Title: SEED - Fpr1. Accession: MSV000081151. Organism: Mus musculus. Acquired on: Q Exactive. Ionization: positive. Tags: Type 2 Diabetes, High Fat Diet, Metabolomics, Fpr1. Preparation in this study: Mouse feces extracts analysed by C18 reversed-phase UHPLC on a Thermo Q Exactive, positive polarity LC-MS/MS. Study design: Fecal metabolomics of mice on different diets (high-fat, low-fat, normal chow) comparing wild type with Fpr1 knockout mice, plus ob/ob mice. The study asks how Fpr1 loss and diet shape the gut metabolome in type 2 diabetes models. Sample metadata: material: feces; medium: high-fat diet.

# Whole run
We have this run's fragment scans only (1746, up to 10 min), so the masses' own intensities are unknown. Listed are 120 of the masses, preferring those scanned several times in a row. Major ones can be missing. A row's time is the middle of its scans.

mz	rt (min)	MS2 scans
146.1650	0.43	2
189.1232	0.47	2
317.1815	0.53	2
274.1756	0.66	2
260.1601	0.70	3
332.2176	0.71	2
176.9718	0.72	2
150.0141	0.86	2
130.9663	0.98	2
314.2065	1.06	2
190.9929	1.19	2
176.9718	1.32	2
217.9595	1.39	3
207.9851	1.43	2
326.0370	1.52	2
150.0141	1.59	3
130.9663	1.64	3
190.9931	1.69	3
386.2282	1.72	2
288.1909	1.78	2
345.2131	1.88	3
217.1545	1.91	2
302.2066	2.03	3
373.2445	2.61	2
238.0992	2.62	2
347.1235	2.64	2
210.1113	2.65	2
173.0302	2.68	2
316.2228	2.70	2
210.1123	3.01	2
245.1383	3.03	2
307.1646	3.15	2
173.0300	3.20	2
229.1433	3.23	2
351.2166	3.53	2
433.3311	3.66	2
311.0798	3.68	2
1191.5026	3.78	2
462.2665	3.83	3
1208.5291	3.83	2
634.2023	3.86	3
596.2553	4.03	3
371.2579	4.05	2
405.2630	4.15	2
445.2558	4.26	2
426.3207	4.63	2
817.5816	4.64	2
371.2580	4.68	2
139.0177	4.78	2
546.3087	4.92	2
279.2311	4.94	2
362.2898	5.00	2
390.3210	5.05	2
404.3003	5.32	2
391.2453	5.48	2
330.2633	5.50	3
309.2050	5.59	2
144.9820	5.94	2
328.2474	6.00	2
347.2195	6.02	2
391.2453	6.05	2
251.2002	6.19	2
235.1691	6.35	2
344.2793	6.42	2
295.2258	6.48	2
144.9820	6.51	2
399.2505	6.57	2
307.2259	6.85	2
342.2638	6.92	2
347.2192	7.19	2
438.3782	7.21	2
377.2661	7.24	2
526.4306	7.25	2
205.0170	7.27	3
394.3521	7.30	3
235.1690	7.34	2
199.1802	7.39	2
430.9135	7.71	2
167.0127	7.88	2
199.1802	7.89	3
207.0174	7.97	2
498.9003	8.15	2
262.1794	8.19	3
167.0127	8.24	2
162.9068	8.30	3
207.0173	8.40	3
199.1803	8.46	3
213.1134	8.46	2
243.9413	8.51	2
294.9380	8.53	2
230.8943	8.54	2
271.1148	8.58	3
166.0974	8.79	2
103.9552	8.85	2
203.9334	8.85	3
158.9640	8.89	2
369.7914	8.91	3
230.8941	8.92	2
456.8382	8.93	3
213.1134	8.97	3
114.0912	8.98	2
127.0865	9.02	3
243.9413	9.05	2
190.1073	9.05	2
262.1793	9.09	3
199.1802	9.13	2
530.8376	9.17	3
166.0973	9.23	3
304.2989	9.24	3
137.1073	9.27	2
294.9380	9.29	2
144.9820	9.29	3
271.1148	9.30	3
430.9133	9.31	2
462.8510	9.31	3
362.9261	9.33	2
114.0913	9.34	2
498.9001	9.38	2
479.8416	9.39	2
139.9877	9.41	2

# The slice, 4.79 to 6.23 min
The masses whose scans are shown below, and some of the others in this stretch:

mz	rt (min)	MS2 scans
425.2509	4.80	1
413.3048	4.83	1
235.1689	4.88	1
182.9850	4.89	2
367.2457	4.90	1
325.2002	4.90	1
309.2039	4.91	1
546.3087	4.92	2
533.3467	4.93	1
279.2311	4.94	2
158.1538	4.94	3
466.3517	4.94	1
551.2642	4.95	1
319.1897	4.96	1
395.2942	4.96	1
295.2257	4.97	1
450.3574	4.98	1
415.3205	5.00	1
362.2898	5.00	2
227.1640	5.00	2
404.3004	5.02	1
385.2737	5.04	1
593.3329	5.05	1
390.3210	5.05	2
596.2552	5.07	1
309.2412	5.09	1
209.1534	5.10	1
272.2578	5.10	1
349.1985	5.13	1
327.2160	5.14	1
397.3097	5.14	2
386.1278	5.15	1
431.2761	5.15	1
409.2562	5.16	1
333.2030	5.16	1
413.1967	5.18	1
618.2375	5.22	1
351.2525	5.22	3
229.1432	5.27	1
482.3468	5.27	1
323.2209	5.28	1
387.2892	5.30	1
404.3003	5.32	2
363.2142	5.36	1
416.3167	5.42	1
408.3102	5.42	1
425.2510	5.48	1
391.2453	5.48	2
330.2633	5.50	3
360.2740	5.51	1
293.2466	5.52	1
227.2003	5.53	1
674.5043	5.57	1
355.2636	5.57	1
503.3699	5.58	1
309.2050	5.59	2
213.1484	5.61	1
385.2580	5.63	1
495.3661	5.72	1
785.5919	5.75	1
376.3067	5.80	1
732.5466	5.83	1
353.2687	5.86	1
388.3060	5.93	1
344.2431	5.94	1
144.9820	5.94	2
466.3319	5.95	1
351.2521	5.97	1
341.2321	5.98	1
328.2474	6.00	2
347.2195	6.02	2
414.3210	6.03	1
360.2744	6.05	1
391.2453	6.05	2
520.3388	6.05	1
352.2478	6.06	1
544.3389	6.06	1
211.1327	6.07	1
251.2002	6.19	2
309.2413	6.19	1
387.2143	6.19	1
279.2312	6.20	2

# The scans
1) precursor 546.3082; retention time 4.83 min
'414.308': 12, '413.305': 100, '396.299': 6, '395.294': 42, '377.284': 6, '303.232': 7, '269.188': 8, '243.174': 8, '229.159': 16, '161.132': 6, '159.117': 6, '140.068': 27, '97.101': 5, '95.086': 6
Tentative composition C27H48NO8S+.

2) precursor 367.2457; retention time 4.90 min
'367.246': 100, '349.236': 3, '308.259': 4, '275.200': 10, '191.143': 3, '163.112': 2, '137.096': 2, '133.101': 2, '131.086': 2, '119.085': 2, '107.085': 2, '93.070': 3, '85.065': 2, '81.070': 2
Tentative composition C21H35O5+. This scan alone may not settle the call. Confidence 0.55.
Assigned peaks: 81.070: C6H9+ | 85.065: C5H9O+ | 93.070: C7H9+ | 107.085: C8H11+ | 119.085: C9H11+ | 131.086: C10H11+ | 133.101: C10H13+ | 137.096: C9H13O+ | 163.112: C11H15O+ | 191.143: C13H19O+ | 275.200: C18H27O2+ loss of C3H8O3 | 349.236: C21H33O4+ loss of H2O | 367.246: C21H35O5+ precursor

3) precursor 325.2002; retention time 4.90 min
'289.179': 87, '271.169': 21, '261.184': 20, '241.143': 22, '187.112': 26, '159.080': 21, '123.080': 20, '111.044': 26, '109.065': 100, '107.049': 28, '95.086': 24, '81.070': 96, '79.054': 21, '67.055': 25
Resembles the [M+H-H2O]+ spectrum of FA 18:2;O3 (m/z 311.2217); the precursor differs by +O -H2. (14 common, 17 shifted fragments) Ion formula C18H29O5+. The link is tentative.
Assigned peaks: 67.055: C5H7+ | 79.054: C6H7+ | 81.070: C6H9+ | 95.086: C7H11+ | 107.049: C7H7O+ | 109.065: C7H9O+ | 111.044: C6H7O2+ | 123.080: C8H11O+ | 159.080: C11H11O+ | 271.169: C18H23O2+ loss of 3 H2O | 289.179: C18H25O3+ loss of 2 H2O

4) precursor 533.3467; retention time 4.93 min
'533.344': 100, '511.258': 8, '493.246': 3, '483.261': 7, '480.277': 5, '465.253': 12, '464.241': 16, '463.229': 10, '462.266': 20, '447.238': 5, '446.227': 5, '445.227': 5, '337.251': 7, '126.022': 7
Tentative composition C29H50NaO7+. This scan alone may not settle the call.

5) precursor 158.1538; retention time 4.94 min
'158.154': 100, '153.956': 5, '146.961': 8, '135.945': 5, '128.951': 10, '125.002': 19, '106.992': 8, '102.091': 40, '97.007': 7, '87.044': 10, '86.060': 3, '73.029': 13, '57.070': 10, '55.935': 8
C9H20NO+; most likely C9H19NO as [M+H]+. No structure assigned.

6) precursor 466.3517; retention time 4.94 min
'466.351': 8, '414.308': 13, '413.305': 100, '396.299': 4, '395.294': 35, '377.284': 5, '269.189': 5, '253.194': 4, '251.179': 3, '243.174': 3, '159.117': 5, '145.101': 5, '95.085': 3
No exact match. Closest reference: trihydroxycholestanoic acid, CC(CCCC(C)C1CCC2C3C(O)CC4CC(O)CCC4(C)C3CC(O)C12C)C(=O)O ([M+NH4]+ 468.3684), shifted by -2.0157 (-H2). 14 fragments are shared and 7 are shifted. Likely C27H44O5, observed as [M+NH4]+. Treat the relationship as a lead only.
Assigned peaks: 95.085: C7H11+ | 145.101: C11H13+ | 159.117: C12H15+ | 251.179: C19H23+ | 253.194: C19H25+ | 377.284: C27H37O+ | 395.294: C27H39O2+ | 413.305: C27H41O3+ loss of 2 H2O + NH3 | 466.351: C27H48NO5+ precursor

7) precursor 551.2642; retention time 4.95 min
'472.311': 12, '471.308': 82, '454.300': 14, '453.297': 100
C27H44NaO8S+; most likely C27H44O8S as [M+Na]+. No structure assigned. Confidence 0.92. Likely class: Steroids and steroid derivatives.
Assigned peaks: 453.297: C27H42NaO4+ loss of H2O4S | 471.308: C27H44NaO5+ loss of SO3

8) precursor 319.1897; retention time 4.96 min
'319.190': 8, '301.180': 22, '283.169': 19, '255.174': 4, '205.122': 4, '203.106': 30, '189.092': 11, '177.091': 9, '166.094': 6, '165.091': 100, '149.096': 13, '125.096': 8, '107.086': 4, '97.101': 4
Composition C19H27O4+; not identified further. Confidence 1.00.
Assigned peaks: 125.096: C8H13O+ | 149.096: C10H13O+ | 165.091: C10H13O2+ | 177.091: C11H13O2+ | 189.092: C12H13O2+ | 203.106: C13H15O2+ | 283.169: C19H23O2+ loss of 2 H2O | 301.180: C19H25O3+ loss of H2O | 319.190: C19H27O4+ precursor

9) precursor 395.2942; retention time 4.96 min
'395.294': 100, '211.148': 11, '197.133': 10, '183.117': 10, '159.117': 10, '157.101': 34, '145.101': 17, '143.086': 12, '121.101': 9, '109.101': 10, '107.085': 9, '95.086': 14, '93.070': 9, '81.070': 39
Composition C27H39O2+; not identified further. Confidence 1.00.
Assigned peaks: 81.070: C6H9+ | 93.070: C7H9+ | 95.086: C7H11+ | 107.085: C8H11+ | 109.101: C8H13+ | 121.101: C9H13+ | 143.086: C11H11+ | 145.101: C11H13+ | 157.101: C12H13+ | 159.117: C12H15+ | 183.117: C14H15+ | 197.133: C15H17+ | 211.148: C16H19+ | 395.294: C27H39O2+ precursor

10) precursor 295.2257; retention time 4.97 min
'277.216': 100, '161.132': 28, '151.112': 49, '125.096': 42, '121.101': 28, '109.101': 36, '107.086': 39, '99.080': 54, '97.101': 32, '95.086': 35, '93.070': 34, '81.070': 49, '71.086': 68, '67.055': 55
C18H31O3+; most likely C18H30O3 as [M+H]+. No structure assigned. Confidence 0.96. Likely class: Fatty Acyls.
Assigned peaks: 67.055: C5H7+ | 71.086: C5H11+ | 81.070: C6H9+ | 93.070: C7H9+ | 95.086: C7H11+ | 97.101: C7H13+ | 99.080: C6H11O+ | 107.086: C8H11+ | 109.101: C8H13+ | 121.101: C9H13+ | 125.096: C8H13O+ | 151.112: C10H15O+ | 161.132: C12H17+ | 277.216: C18H29O2+ loss of H2O

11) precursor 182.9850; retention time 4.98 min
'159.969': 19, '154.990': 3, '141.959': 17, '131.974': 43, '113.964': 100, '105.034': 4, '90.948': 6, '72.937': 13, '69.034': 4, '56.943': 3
Likely inorganic or metal-containing ion. Confidence 0.80.

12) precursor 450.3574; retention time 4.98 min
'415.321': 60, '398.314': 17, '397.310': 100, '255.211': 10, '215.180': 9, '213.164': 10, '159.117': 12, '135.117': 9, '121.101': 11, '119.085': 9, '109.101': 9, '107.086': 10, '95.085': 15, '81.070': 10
C27H48NO4+; most likely C27H44O4 as [M+NH4]+. No structure assigned. Confidence 0.89. Likely class: Steroids and steroid derivatives.
Assigned peaks: 81.070: C6H9+ | 95.085: C7H11+ | 107.086: C8H11+ | 109.101: C8H13+ | 119.085: C9H11+ | 121.101: C9H13+ | 135.117: C10H15+ | 159.117: C12H15+ | 213.164: C16H21+ | 215.180: C16H23+ | 397.310: C27H41O2+ loss of 2 H2O + NH3 | 415.321: C27H43O3+ loss of H2O + NH3
Candidates for C27H44O4 [M+NH4]+, with the chance of each: 17% 3beta,7alpha-Dihydroxy-5-cholestenoate, CC(CCCC(C)C1CCC2C3C(O)C=C4CC(O)CCC4(C)C3CCC12C)C(=O)O | 3% CC(CCCC(C)C1CCC2C3=CCC4CC(O)CCC4(C)C3CC(O)C21C)C(=O)O (in silico) | 80% not listed

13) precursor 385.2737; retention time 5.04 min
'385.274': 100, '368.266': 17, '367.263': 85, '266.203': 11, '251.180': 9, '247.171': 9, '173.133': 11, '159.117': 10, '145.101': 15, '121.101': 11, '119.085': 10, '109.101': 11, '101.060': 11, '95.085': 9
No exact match. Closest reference: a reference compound, CC(C=CC(=O)O)C1CCC2C3C(O)CC4CC(O)CCC4(C)C3CCC12C ([M+H-H2O]+ 373.2737), shifted by +12.0000 (+C). 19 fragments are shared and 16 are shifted. Ion formula C25H37O3+. Treat the relationship as a lead only.
Assigned peaks: 95.085: C7H11+ | 109.101: C8H13+ | 119.085: C9H11+ | 121.101: C9H13+ | 145.101: C11H13+ | 159.117: C12H15+ | 173.133: C13H17+ | 251.180: C19H23+ | 266.203: C20H26+• | 367.263: C25H35O2+ loss of H2O | 385.274: C25H37O3+ precursor

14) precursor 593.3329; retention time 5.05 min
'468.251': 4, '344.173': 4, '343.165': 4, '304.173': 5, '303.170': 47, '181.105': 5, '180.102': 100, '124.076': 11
[M+H]+ of C33H44N4O6; best candidate, uncertain: Urobilinogen, CCC1=C(C)C(Cc2[nH]c(Cc3[nH]c(CC4NC(=O)C(C)=C4CC)c(C)c3CCC(=O)O)c(CCC(=O)O)c2C)NC1=O. Confidence 0.70. Likely class: Tetrapyrroles and derivatives.
Assigned peaks: 124.076: C7H10NO+ | 180.102: C10H14NO2+ | 303.170: C17H23N2O3+ | 343.165: C19H23N2O4+
Candidates for C33H44N4O6 [M+H]+, with the chance of each: 70% Urobilinogen, CCC1=C(C)C(Cc2[nH]c(Cc3[nH]c(CC4NC(=O)C(C)=C4CC)c(C)c3CCC(=O)O)c(CCC(=O)O)c2C)NC1=O | 6% CCC1=C(C)C(Cc2[nH]c(Cc3[nH]c(CC4NC(=O)C(CC)=C4C)c(C)c3CCC(=O)O)c(CCC(=O)O)c2C)NC1=O | 24% not listed

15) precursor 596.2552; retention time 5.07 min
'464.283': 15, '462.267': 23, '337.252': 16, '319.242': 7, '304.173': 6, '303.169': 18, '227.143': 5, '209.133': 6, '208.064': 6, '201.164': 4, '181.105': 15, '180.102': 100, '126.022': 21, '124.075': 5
Tentative composition C26H46NO10S2+. Confidence 0.53.
Assigned peaks: 124.075: C7H10NO+ | 126.022: C2H8NO3S+ | 180.102: C10H14NO2+ | 201.164: C15H21+ | 208.064: C7H14NO4S+ | 209.133: C16H17+ | 227.143: C16H19O+ | 319.242: C24H31+ | 337.252: C24H33O+

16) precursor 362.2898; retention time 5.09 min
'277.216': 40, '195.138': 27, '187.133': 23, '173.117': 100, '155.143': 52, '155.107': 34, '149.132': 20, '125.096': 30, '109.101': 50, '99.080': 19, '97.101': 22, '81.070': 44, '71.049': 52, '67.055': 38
A weak lead: FA 19:1;O3, C19H36O5, [M+NH4]+. Confidence 0.64.
Assigned peaks: 67.055: C5H7+ | 71.049: C4H7O+ | 81.070: C6H9+ | 97.101: C7H13+ | 99.080: C6H11O+ | 109.101: C8H13+ | 125.096: C8H13O+ | 149.132: C11H17+ | 155.107: C9H15O2+ | 155.143: C10H19O+ | 173.117: C9H17O3+ | 187.133: C10H19O3+ | 195.138: C12H19O2+ | 277.216: C18H29O2+

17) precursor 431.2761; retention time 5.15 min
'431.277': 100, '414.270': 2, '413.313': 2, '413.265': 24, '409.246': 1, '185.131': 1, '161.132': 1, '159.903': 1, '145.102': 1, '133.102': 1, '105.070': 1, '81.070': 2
C24H40NaO5+; most likely C24H40O5 as [M+Na]+. No structure assigned. Confidence 0.92. Likely class: Steroids and steroid derivatives.
Assigned peaks: 81.070: C6H9+ | 105.070: C8H9+ | 145.102: C11H13+ | 161.132: C12H17+ | 413.265: C24H38NaO4+ loss of H2O | 431.277: C24H40NaO5+ precursor
Candidates for C24H40O5 [M+Na]+, with the chance of each: 9% 3a,7a,14a-(OH)3-5b-cholanic acid, CC(CCC(=O)O)C1CCC2(O)C3C(O)CC4CC(O)CCC4(C)C3CCC12C | 6% cholic acid, CC(CCC(=O)O)C1CCC2C3C(O)CC4CC(O)CCC4(C)C3CC(O)C12C | 6% CC(CCC(=O)O)C1CCC2C3C(CCC12C)C1(C)CCC(O)CC1CC3(O)O | 4% avicholic acid, CC(CCC(=O)O)C1C(O)CC2C3C(O)CC4CC(O)CCC4(C)C3CCC21C | 75% not listed

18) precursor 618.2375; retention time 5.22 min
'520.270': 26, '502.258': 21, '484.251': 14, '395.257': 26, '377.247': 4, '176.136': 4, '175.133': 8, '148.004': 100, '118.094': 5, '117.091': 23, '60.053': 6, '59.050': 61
C26H45NNaO10S2+; most likely C26H45NO10S2 as [M+Na]+. No structure assigned. Confidence 0.98. Likely class: Steroids and steroid derivatives.
Assigned peaks: 59.050: C3H7O+ | 117.091: C6H13O2+ | 148.004: C2H7NNaO3S+ | 175.133: C9H19O3+ | 520.270: C26H43NNaO6S+ loss of H2O4S

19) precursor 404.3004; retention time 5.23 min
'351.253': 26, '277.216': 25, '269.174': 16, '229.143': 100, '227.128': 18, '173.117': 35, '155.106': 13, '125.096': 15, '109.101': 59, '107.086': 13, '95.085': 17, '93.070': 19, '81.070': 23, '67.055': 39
C21H42NO6+; most likely C21H38O6 as [M+NH4]+. No structure assigned. Confidence 0.98.
Assigned peaks: 67.055: C5H7+ | 81.070: C6H9+ | 93.070: C7H9+ | 95.085: C7H11+ | 107.086: C8H11+ | 109.101: C8H13+ | 125.096: C8H13O+ | 155.106: C9H15O2+ | 173.117: C9H17O3+ | 229.143: C12H21O4+ | 277.216: C18H29O2+ | 351.253: C21H35O4+ loss of 2 H2O + NH3

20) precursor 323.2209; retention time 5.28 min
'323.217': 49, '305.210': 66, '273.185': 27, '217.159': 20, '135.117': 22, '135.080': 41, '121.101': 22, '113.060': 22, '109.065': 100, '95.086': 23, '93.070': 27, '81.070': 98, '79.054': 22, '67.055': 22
Composition C19H31O4+; not identified further. Confidence 1.00.
Assigned peaks: 67.055: C5H7+ | 79.054: C6H7+ | 81.070: C6H9+ | 93.070: C7H9+ | 95.086: C7H11+ | 109.065: C7H9O+ | 113.060: C6H9O2+ | 121.101: C9H13+ | 135.080: C9H11O+ | 135.117: C10H15+ | 217.159: C15H21O+ | 273.185: C18H25O2+ | 305.210: C19H29O3+ loss of H2O

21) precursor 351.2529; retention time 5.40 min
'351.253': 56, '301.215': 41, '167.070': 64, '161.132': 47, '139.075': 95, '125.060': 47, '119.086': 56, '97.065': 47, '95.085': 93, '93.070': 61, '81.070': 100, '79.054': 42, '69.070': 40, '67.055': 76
Composition C21H35O4+; not identified further. Confidence 1.00.
Assigned peaks: 67.055: C5H7+ | 69.070: C5H9+ | 79.054: C6H7+ | 81.070: C6H9+ | 93.070: C7H9+ | 95.085: C7H11+ | 97.065: C6H9O+ | 119.086: C9H11+ | 125.060: C7H9O2+ | 139.075: C8H11O2+ | 161.132: C12H17+ | 167.070: C9H11O3+ | 301.215: C20H29O2+ | 351.253: C21H35O4+ precursor

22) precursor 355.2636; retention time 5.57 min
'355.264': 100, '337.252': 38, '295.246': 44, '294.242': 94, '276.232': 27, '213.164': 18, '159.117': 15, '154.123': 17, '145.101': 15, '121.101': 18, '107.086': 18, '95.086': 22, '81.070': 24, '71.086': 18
C24H35O2+; most likely C24H38O4 as [M+H-2H2O]+. No structure assigned. Confidence 0.82. Likely class: Steroids and steroid derivatives.
Assigned peaks: 71.086: C5H11+ | 81.070: C6H9+ | 95.086: C7H11+ | 107.086: C8H11+ | 121.101: C9H13+ | 145.101: C11H13+ | 159.117: C12H15+ | 213.164: C16H21+ | 337.252: C24H33O+ loss of H2O | 355.264: C24H35O2+ precursor
Candidates for C24H38O4 [M+H-2H2O]+, with the chance of each: 18% Apocholic acid, CC(CCC(=O)O)C1CCC2=C3CCC4CC(O)CCC4(C)C3CC(O)C21C | 10% CC(CCC(=O)O)C1CCC2C3C(O)CC4CCC=CC4(C)C3CC(O)C12C | 7% 3alpha,7beta-Dihydroxy-5beta-chol-22-en-24-oic Acid, CC(C=CC(=O)O)C1CCC2C3C(O)CC4CC(O)CCC4(C)C3CCC12C | 65% not listed

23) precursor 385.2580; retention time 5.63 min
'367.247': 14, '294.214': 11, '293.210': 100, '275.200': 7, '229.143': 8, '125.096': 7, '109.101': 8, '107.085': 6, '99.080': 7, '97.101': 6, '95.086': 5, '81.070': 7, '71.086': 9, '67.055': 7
A weak lead: MG 18:3;O2, C21H36O6, [M+H]+. Confidence 0.59.
Assigned peaks: 67.055: C5H7+ | 71.086: C5H11+ | 81.070: C6H9+ | 95.086: C7H11+ | 97.101: C7H13+ | 99.080: C6H11O+ | 107.085: C8H11+ | 109.101: C8H13+ | 125.096: C8H13O+ | 229.143: C12H21O4+ | 275.200: C18H27O2+ | 293.210: C18H29O3+ loss of C3H8O3 | 367.247: C21H35O5+ loss of H2O

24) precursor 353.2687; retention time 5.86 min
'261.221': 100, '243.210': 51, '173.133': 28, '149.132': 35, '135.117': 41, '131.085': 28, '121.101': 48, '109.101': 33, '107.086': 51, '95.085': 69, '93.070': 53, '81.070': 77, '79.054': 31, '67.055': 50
A weak lead: MG 18:3, C21H36O4, [M+H]+. Confidence 0.57.
Assigned peaks: 67.055: C5H7+ | 79.054: C6H7+ | 81.070: C6H9+ | 93.070: C7H9+ | 95.085: C7H11+ | 107.086: C8H11+ | 109.101: C8H13+ | 121.101: C9H13+ | 131.085: C10H11+ | 135.117: C10H15+ | 149.132: C11H17+ | 173.133: C13H17+ | 243.210: C18H27+ | 261.221: C18H29O+ loss of C3H8O3

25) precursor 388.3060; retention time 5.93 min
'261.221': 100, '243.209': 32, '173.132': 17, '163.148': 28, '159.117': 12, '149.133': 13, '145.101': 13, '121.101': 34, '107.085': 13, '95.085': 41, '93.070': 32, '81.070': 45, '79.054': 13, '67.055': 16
C21H42NO5+; most likely C21H38O5 as [M+NH4]+. No structure assigned. Confidence 0.92.
Assigned peaks: 67.055: C5H7+ | 79.054: C6H7+ | 81.070: C6H9+ | 93.070: C7H9+ | 95.085: C7H11+ | 107.085: C8H11+ | 121.101: C9H13+ | 145.101: C11H13+ | 149.133: C11H17+ | 159.117: C12H15+ | 163.148: C12H19+ | 173.132: C13H17+ | 261.221: C18H29O+

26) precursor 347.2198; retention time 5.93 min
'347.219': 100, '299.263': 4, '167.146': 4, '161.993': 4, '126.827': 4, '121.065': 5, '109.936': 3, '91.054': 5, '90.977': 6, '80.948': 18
Small ions: 121.065 C8H9O+, 91.054 C7H7+.

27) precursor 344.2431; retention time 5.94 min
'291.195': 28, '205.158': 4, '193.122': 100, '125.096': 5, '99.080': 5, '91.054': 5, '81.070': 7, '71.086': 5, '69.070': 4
Tentative composition C18H34NO5+. Much of the strong signal is not assigned to this ion.

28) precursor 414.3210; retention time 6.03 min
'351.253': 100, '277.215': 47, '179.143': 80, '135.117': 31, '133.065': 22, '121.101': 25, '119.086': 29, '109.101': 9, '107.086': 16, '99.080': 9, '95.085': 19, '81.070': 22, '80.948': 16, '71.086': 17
C23H44NO5+; most likely C23H40O5 as [M+NH4]+. No structure assigned. Confidence 0.83.
Assigned peaks: 71.086: C5H11+ | 81.070: C6H9+ | 95.085: C7H11+ | 99.080: C6H11O+ | 107.086: C8H11+ | 109.101: C8H13+ | 119.086: C9H11+ | 121.101: C9H13+ | 133.065: C9H9O+ | 135.117: C10H15+ | 179.143: C12H19O+ | 351.253: C21H35O4+

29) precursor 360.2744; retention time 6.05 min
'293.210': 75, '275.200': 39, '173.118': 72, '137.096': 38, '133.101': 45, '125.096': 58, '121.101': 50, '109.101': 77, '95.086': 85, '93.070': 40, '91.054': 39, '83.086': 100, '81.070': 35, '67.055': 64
A weak lead: FA 18:2;O3 methyl ester, C19H34O5, [M+NH4]+. Confidence 0.52.
Assigned peaks: 67.055: C5H7+ | 81.070: C6H9+ | 83.086: C6H11+ | 91.054: C7H7+ | 93.070: C7H9+ | 95.086: C7H11+ | 109.101: C8H13+ | 121.101: C9H13+ | 125.096: C8H13O+ | 133.101: C10H13+ | 137.096: C9H13O+ | 173.118: C9H17O3+ | 275.200: C18H27O2+ | 293.210: C18H29O3+

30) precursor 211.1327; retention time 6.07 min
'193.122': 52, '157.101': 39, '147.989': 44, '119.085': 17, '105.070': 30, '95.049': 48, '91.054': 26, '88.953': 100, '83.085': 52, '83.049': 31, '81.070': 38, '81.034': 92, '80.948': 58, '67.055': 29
C12H19O3+; most likely C12H18O3 as [M+H]+. No structure assigned. Confidence 0.92.
Assigned peaks: 67.055: C5H7+ | 81.034: C5H5O+ | 81.070: C6H9+ | 83.049: C5H7O+ | 83.085: C6H11+ | 91.054: C7H7+ | 95.049: C6H7O+ | 105.070: C8H9+ | 119.085: C9H11+ loss of C3H8O3 | 157.101: C12H13+ loss of 3 H2O | 193.122: C12H17O2+ loss of H2O
Candidates for C12H18O3 [M+H]+, with the chance of each: 24% 2-furan-octanoic acid, O=C(O)CCCCCCCc1ccco1 | 76% not listed

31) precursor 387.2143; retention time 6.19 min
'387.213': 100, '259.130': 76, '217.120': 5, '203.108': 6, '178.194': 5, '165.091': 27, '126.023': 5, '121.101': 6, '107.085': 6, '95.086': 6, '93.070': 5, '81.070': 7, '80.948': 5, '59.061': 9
Tentative composition C21H32NaO5+. Confidence 0.70.
Assigned peaks: 81.070: C6H9+ | 93.070: C7H9+ | 95.086: C7H11+ | 107.085: C8H11+ | 121.101: C9H13+ | 165.091: C10H13O2+ | 203.108: C13H15O2+ | 217.120: C12H18NaO2+ | 259.130: C14H20NaO3+ | 387.213: C21H32NaO5+ precursor

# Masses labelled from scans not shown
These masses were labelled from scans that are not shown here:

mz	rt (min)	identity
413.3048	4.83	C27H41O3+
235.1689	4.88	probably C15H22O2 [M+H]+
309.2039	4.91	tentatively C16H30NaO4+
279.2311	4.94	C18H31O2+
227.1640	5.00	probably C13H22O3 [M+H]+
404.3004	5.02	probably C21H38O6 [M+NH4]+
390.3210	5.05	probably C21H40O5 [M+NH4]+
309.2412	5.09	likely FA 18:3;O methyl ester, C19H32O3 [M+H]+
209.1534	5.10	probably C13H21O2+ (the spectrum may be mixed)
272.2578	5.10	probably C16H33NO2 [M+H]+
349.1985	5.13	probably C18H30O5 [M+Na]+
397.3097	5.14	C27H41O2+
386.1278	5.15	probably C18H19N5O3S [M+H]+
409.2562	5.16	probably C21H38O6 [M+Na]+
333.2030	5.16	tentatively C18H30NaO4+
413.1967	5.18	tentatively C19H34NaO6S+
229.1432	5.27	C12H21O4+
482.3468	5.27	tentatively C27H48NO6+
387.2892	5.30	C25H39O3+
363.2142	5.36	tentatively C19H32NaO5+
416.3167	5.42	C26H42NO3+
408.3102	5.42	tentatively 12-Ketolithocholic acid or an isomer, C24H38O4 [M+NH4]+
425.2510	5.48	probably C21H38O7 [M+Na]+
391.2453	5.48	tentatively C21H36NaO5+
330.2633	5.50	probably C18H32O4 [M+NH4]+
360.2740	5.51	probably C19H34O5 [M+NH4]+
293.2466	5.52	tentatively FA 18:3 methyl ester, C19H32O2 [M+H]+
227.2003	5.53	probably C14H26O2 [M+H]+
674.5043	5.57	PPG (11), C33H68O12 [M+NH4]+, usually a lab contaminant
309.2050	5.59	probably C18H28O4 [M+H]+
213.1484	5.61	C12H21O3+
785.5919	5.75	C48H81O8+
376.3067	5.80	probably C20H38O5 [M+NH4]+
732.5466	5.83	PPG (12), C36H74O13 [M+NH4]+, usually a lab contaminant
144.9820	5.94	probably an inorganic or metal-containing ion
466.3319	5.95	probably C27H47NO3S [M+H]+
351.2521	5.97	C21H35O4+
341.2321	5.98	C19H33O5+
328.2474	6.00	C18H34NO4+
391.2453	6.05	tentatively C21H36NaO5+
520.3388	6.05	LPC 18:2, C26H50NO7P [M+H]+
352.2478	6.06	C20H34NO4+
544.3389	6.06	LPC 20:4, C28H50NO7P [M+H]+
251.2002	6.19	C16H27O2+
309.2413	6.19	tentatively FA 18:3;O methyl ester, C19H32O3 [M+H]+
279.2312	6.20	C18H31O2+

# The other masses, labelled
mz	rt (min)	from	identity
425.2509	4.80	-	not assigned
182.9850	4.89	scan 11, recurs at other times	probably an inorganic or metal-containing ion (perhaps background, or a peak's tail)
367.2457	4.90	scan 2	tentatively C21H35O5+
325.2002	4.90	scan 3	C18H29O5+
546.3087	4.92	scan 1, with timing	probably [M+NH4]+ of the molecule that gives 551.2642 (C27H44O8S)
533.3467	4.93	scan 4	tentatively C29H50NaO7+
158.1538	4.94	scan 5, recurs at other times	probably C9H19NO [M+H]+ (perhaps background, or a peak's tail)
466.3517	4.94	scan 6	probably C27H44O5 [M+NH4]+
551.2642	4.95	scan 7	probably C27H44O8S [M+Na]+
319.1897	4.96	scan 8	C19H27O4+
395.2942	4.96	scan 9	C27H39O2+
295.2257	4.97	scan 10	probably C18H30O3 [M+H]+
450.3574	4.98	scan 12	probably C27H44O4 [M+NH4]+
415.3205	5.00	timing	probably [M+H-H2O]+ of the molecule that gives 450.3574 (C27H44O4)
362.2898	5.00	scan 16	tentatively FA 19:1;O3, C19H36O5 [M+NH4]+
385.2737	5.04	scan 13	C25H37O3+
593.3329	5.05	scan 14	tentatively Urobilinogen, C33H44N4O6 [M+H]+
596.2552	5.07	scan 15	tentatively C26H46NO10S2+
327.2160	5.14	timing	probably [M+H]+ of the molecule that gives 349.1985 (C18H30O5)
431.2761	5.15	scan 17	probably C24H40O5 [M+Na]+
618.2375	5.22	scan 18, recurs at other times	probably C26H45NO10S2 [M+Na]+ (perhaps background, or a peak's tail)
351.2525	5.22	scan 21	C21H35O4+
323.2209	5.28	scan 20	C19H31O4+
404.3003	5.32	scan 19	probably C21H38O6 [M+NH4]+
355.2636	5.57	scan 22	probably C24H38O4 [M+H-2H2O]+
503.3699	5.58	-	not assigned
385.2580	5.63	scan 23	tentatively MG 18:3;O2, C21H36O6 [M+H]+
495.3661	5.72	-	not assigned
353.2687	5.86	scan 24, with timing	tentatively MG 18:3, C21H36O4 [M+H]+, though it may just be [M+H-H2O]+ of the molecule that gives 388.3060 (C21H38O5)
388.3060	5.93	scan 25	probably C21H38O5 [M+NH4]+
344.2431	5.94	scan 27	tentatively C18H34NO5+ (the spectrum may be mixed)
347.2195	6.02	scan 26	not assigned
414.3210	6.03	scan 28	probably C23H40O5 [M+NH4]+
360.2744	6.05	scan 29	tentatively FA 18:2;O3 methyl ester, C19H34O5 [M+NH4]+
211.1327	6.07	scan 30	probably C12H18O3 [M+H]+
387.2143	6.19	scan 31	tentatively C21H32NaO5+

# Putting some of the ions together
- At 4.95 min, 2 masses probably come from one molecule, C27H44O8S: 551.2642 [M+Na]+ and 546.3087 [M+NH4]+.
- At 4.98 min, 2 masses probably come from one molecule, C27H44O4: 450.3574 [M+NH4]+ and 415.3205 [M+H-H2O]+.
- At 5.13 min, 2 masses probably come from one molecule, C18H30O5: 349.1985 [M+Na]+ and 327.2160 [M+H]+.